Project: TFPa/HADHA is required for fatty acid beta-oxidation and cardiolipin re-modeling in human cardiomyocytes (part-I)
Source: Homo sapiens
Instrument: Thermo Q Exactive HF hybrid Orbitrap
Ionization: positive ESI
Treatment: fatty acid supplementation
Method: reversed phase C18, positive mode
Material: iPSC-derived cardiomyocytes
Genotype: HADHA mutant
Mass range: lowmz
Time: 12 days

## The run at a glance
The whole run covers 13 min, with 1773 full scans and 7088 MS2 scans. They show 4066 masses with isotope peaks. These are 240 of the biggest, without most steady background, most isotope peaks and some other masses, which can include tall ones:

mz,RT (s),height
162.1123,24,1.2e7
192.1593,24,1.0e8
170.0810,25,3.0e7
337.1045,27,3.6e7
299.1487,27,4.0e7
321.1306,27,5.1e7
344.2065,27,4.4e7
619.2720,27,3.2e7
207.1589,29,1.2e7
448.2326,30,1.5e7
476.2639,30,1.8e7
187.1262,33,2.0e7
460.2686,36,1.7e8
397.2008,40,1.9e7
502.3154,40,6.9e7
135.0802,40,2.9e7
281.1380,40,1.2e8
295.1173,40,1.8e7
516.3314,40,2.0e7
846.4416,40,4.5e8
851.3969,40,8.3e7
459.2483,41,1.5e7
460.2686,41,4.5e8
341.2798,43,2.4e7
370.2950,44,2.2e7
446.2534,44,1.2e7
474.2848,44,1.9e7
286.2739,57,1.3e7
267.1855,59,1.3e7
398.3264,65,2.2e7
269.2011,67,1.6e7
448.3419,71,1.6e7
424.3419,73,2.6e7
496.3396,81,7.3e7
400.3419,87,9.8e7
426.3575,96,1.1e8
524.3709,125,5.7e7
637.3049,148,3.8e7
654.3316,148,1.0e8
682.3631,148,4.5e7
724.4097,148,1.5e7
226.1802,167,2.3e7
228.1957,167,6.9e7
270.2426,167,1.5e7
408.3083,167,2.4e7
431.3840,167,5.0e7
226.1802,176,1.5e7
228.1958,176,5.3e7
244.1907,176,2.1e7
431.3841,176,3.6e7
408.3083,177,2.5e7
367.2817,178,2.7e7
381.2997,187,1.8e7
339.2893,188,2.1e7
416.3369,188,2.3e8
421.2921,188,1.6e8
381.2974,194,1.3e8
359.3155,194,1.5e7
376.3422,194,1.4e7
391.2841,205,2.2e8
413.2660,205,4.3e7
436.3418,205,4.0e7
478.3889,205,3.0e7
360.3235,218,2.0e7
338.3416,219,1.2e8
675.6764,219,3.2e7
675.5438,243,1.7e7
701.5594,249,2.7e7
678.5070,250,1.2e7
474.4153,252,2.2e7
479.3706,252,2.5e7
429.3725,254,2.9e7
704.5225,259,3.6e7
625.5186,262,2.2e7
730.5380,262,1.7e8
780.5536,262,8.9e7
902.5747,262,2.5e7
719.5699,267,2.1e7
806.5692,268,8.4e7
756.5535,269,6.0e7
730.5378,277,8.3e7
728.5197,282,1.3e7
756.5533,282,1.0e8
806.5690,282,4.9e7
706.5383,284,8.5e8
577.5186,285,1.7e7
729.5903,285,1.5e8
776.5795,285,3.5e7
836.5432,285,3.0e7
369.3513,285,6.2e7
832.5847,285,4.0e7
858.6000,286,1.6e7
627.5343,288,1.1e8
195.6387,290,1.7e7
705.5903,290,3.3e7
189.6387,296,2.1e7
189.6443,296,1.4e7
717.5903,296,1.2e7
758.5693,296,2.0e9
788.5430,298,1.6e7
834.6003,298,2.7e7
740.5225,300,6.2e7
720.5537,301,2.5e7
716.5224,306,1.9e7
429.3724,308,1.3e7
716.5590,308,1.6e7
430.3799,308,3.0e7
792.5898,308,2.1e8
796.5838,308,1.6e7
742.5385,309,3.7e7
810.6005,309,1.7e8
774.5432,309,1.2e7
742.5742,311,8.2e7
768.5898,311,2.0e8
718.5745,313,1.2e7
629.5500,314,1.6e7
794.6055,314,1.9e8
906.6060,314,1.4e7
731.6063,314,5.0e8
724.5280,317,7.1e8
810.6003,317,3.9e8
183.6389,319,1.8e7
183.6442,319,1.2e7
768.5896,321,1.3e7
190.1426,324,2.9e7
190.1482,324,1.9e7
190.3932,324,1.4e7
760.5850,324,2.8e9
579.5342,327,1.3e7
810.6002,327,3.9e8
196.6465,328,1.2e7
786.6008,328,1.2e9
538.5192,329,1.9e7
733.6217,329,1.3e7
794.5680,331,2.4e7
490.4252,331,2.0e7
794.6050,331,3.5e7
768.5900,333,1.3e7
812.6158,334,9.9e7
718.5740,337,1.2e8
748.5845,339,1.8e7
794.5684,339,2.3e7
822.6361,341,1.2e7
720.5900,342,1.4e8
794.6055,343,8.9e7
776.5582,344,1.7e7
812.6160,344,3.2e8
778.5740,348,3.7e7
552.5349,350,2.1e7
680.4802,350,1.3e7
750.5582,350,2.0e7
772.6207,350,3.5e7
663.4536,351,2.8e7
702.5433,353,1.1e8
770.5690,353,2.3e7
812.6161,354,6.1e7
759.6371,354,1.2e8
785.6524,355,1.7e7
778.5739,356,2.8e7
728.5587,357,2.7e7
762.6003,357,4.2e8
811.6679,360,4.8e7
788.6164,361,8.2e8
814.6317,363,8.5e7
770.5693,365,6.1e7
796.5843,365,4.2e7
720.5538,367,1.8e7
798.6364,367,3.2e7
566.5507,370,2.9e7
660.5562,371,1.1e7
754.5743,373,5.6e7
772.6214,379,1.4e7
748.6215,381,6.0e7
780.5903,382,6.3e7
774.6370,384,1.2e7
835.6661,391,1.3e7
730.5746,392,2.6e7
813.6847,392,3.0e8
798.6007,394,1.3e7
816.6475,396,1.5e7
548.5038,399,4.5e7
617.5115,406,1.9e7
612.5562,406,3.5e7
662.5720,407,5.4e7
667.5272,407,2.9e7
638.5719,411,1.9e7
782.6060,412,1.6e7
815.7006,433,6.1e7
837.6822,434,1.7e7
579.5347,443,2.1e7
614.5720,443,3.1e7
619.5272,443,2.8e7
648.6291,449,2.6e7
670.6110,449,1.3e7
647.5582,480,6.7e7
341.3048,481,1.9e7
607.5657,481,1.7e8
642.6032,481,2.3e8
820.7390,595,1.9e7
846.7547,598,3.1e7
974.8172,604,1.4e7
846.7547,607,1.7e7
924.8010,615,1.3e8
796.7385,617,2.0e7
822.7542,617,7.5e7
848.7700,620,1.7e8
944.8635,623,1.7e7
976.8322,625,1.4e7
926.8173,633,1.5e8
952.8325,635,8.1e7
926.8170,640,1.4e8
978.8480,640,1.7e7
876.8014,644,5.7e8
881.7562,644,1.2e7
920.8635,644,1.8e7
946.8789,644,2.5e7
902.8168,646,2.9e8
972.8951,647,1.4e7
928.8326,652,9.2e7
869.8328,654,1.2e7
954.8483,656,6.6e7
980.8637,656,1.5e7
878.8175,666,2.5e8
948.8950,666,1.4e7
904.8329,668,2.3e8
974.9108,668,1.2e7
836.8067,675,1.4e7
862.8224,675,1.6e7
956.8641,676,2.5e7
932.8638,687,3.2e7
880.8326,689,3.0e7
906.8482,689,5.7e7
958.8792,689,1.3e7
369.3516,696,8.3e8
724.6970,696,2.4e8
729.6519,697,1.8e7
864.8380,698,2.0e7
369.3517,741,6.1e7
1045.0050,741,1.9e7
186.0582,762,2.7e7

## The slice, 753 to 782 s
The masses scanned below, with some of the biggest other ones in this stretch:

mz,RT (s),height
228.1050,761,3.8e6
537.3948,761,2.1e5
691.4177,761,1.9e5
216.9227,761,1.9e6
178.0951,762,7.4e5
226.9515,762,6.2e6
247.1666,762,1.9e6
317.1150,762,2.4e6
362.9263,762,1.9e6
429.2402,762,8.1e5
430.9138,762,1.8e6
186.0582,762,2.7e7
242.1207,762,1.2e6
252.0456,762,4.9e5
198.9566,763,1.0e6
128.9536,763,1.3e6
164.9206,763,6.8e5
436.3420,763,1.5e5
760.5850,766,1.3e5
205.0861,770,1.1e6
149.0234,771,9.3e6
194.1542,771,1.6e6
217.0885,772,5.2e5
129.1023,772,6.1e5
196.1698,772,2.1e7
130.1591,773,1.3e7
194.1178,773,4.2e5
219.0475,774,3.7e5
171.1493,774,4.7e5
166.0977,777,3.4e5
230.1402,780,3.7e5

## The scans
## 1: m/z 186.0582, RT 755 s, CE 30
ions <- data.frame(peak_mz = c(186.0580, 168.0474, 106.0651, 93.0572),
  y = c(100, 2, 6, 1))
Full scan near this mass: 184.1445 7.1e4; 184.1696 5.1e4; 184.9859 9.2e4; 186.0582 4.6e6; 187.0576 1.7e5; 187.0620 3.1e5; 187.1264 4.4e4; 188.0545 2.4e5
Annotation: Ion formula probably C8H12NO2S+. This spectrum alone may not be enough to confirm it.
Peak formulas, by exact mass:
- 93.0572: C6H7N+•
- 106.0651: C7H8N+ (CH4O2S lost)
- 168.0474: C8H10NOS+ (H2O lost)
- 186.0580: C8H12NO2S+ (precursor)

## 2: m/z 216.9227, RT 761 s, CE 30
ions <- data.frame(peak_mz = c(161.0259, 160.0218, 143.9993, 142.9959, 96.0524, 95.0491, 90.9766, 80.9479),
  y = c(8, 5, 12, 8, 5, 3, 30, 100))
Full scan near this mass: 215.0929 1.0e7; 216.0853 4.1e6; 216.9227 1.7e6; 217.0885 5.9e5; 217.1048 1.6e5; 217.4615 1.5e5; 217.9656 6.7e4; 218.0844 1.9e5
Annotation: Reads as salt cluster ion (C2O2ClF3Na3+).

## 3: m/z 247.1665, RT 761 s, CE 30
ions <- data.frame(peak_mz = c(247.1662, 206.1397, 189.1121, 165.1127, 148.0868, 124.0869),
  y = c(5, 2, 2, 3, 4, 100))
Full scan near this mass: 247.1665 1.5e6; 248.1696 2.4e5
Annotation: Ion formula probably C12H19N6+.
Peak formulas, by exact mass:
- 124.0869: C6H10N3+
- 247.1662: C12H19N6+ (precursor)

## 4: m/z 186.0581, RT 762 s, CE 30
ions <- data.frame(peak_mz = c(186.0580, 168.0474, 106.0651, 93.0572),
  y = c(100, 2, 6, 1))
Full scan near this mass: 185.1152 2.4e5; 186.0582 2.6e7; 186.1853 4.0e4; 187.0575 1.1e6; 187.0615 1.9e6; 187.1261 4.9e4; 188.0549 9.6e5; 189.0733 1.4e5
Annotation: Ion formula probably C8H12NO2S+. This spectrum alone may not be enough to confirm it.
Peak formulas, by exact mass:
- 93.0572: C6H7N+•
- 106.0651: C7H8N+ (CH4O2S lost)
- 168.0474: C8H10NOS+ (H2O lost)
- 186.0580: C8H12NO2S+ (precursor)

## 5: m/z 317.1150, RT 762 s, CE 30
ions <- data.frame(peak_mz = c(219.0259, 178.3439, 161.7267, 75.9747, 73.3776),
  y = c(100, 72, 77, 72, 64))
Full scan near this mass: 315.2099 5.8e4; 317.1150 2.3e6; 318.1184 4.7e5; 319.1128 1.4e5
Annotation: Composition C16H22KO4+; not identified further. This ion alone may not settle the call. Much of the strong signal is not assigned to this ion.

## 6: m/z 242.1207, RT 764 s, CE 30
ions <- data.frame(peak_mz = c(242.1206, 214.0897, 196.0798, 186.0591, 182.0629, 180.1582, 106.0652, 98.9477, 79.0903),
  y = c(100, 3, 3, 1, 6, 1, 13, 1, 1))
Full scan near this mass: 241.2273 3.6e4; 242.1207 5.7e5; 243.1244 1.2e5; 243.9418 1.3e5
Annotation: Ion formula probably C12H20NO2S+. This spectrum alone may not be enough to confirm it.
Peak formulas, by exact mass:
- 106.0652: C7H8N+
- 182.0629: C9H12NOS+ (C3H8O lost)
- 186.0591: C8H12NO2S+ (C4H8 lost)
- 196.0798: C10H14NOS+ (C2H6O lost)
- 214.0897: C10H16NO2S+ (C2H4 lost)
- 242.1206: C12H20NO2S+ (precursor)

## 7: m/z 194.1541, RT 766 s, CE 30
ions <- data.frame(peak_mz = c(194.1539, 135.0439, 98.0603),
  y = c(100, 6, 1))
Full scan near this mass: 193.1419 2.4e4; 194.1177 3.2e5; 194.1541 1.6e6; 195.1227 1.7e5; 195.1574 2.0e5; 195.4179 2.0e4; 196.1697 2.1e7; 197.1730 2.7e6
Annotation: Composition C12H20NO+; not identified further. This scan alone may not settle the call.

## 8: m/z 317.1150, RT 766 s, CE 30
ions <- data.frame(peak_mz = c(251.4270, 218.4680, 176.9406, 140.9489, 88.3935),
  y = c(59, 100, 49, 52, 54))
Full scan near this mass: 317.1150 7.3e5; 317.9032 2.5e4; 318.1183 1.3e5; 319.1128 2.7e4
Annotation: Composition C16H22KO4+; not identified further. This ion alone may not settle the call. Much of the strong signal is not assigned to this ion.

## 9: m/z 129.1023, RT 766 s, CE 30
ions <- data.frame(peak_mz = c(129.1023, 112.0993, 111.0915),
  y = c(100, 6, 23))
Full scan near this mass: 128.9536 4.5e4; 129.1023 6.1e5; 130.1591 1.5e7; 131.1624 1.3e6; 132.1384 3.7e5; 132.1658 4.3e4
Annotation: Ion C6H13N2O+, likely [M+H]+ of C6H12N2O; structure open.
Peak formulas, by exact mass:
- 111.0915: C6H11N2+ (H2O lost)
- 129.1023: C6H13N2O+ (precursor)

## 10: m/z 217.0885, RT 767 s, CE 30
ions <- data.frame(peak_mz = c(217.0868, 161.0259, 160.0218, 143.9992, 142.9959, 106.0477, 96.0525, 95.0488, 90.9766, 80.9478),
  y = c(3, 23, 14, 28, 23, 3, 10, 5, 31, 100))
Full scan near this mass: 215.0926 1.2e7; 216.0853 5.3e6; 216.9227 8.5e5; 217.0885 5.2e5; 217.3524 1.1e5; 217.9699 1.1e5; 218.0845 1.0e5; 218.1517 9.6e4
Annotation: Fragments with one fitting formula: 95.0488 C6H7O+. The spectrum may be mixed.

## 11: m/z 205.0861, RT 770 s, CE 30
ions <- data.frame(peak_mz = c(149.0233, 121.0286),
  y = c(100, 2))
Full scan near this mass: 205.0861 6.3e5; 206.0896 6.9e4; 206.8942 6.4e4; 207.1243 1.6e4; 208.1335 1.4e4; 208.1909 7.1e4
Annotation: Composition C12H13O3+; not identified further.
Peak formulas, by exact mass:
- 149.0233: C8H5O3+ (C4H8 lost)

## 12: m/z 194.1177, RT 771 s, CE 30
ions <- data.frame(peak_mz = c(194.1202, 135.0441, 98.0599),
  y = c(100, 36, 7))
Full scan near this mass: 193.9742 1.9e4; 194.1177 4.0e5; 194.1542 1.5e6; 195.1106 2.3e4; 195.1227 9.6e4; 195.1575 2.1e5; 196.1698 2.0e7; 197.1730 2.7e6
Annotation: Composition C11H16NO2+; not identified further.
Peak formulas, by exact mass:
- 98.0599: C5H8NO+ (C6H8O lost)
- 135.0441: C8H7O2+ (C3H9N lost)

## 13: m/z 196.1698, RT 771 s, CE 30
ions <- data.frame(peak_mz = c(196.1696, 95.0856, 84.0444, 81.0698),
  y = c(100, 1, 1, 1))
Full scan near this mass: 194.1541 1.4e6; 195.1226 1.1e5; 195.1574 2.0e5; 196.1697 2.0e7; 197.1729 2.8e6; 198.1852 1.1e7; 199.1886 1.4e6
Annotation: Composition C12H22NO+; not identified further.
Peak formulas, by exact mass:
- 81.0698: C6H9+
- 84.0444: C4H6NO+
- 95.0856: C7H11+
- 196.1696: C12H22NO+ (precursor)

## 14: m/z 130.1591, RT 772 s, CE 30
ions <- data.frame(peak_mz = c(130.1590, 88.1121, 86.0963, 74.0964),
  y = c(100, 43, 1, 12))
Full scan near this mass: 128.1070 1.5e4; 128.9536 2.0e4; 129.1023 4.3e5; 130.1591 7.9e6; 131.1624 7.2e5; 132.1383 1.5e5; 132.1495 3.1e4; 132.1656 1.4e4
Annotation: Composition C8H20N+; not identified further. Class: Organonitrogen compounds.
Peak formulas, by exact mass:
- 74.0964: C4H12N+ (C4H8 lost)
- 88.1121: C5H14N+ (C3H6 lost)
- 130.1590: C8H20N+ (precursor)

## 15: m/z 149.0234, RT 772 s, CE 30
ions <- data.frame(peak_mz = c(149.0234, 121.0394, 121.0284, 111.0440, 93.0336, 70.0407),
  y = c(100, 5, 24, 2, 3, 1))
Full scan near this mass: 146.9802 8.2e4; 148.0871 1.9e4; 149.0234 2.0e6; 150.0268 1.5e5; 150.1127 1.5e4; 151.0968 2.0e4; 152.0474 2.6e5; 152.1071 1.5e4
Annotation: Composition C8H5O3+; not identified further.
Peak formulas, by exact mass:
- 93.0336: C6H5O+ (C2O2 lost)
- 121.0284: C7H5O2+ (CO lost)
- 149.0234: C8H5O3+ (precursor)

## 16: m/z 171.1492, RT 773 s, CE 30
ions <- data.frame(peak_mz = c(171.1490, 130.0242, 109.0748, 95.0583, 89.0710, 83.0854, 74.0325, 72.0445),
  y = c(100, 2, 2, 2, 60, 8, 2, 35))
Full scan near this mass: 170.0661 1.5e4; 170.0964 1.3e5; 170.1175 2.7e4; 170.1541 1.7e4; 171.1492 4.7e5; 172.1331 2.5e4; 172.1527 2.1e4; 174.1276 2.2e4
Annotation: Ion C9H19N2O+, likely [M+H]+ of C9H18N2O; structure open.
Peak formulas, by exact mass:
- 72.0445: C3H6NO+ (C6H13N lost)
- 83.0854: C6H11+ (C3H8N2O lost)
- 89.0710: C3H9N2O+ (C6H10 lost)
- 171.1490: C9H19N2O+ (precursor)
Possible structures for C9H18N2O [M+H]+ (probability):
- 3-Cyclohexyl-1,1-dimethylurea, CN(C)C(=O)NC1CCCCC1 14%
- something else 86%

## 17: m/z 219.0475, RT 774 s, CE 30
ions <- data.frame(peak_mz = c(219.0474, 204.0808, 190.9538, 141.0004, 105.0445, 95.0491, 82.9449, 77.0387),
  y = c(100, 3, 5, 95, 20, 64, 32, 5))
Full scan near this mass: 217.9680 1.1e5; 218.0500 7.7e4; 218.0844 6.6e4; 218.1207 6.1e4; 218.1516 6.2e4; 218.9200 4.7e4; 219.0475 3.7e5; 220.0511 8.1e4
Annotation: [M+H]+ of C12H10O2S, probably Diphenylsulfone, O=S(=O)(c1ccccc1)c1ccccc1. Class: Benzene and substituted derivatives.
Peak formulas, by exact mass:
- 77.0387: C6H5+ phenyl
- 95.0491: C6H7O+
- 141.0004: C6H5O2S+ (C6H6 lost)
- 219.0474: C12H11O2S+ (precursor)
Possible structures for C12H10O2S [M+H]+ (probability):
- Diphenylsulfone, O=S(=O)(c1ccccc1)c1ccccc1 70%
- something else 30%

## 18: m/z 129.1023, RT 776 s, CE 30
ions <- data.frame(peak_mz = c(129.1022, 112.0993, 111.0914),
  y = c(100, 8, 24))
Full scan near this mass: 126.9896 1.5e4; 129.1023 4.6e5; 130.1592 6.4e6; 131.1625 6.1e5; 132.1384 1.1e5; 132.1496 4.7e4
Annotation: Ion C6H13N2O+, likely [M+H]+ of C6H12N2O; structure open.
Peak formulas, by exact mass:
- 111.0914: C6H11N2+ (H2O lost)
- 129.1022: C6H13N2O+ (precursor)
Possible structures for C6H12N2O [M+H]+ (probability):
- N-(3,4,5,6-tetrahydro-2H-azepin-7-yl)hydroxylamine, ONC1=NCCCCC1 7%
- 1-oxido-4-aza-1-azoniabicyclo[2.2.2]octane, [O-][N+]12CCN(CC1)CC2 7%
- something else 86%

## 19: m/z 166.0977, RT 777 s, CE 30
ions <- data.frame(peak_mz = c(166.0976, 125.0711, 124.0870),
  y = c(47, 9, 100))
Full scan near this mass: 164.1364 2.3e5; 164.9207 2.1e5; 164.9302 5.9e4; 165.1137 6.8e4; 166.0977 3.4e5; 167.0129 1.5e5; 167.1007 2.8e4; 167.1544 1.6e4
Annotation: Ion C8H12N3O+, likely [M+H]+ of C8H11N3O; structure open. Class: Organonitrogen compounds. This scan alone may not settle the call.
Peak formulas, by exact mass:
- 124.0870: C6H10N3+ (C2H2O lost)
- 125.0711: C6H9N2O+ (C2H3N lost)
- 166.0976: C8H12N3O+ (precursor)

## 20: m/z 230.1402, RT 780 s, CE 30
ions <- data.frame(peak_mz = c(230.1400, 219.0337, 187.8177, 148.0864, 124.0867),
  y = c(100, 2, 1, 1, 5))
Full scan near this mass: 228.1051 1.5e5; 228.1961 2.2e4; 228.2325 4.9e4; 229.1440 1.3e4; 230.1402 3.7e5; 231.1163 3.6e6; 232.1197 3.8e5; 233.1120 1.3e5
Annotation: Composition C12H16N5+; not identified further. Class: Diazines. This scan alone may not settle the call.
Peak formulas, by exact mass:
- 124.0867: C6H10N3+
- 148.0864: C8H10N3+ (C4H6N2 lost)
- 230.1400: C12H16N5+ (precursor)

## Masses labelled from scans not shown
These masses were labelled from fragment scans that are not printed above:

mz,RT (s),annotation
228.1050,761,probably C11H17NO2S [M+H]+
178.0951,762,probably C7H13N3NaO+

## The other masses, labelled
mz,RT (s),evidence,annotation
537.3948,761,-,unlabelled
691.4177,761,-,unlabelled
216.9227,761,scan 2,probably a salt cluster ion
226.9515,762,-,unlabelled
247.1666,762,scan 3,tentatively C12H19N6+
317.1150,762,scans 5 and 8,probably C16H22KO4+ (the spectrum may be mixed)
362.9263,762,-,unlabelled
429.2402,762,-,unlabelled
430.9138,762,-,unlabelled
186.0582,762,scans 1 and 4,tentatively C8H12NO2S+
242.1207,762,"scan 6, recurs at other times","tentatively C12H20NO2S+ (perhaps background, or a peak's tail)"
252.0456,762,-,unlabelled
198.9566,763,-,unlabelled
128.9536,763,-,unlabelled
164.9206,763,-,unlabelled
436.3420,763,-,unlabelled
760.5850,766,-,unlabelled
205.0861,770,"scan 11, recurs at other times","C12H13O3+ (perhaps background, or a peak's tail)"
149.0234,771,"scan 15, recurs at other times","C8H5O3+ (perhaps background, or a peak's tail)"
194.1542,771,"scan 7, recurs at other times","probably C12H20NO+ (perhaps background, or a peak's tail)"
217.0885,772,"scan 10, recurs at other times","unlabelled (perhaps background, or a peak's tail)"
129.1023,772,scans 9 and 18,probably C6H12N2O [M+H]+
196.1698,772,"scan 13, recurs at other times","C12H22NO+ (perhaps background, or a peak's tail)"
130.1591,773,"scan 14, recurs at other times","C8H20N+ (perhaps background, or a peak's tail)"
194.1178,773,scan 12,C11H16NO2+
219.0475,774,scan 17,"likely Diphenylsulfone, C12H10O2S [M+H]+, usually a lab contaminant"
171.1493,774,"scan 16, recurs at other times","probably C9H18N2O [M+H]+ (perhaps background, or a peak's tail)"
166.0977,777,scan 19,probably C8H11N3O [M+H]+
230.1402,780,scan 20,probably C12H16N5+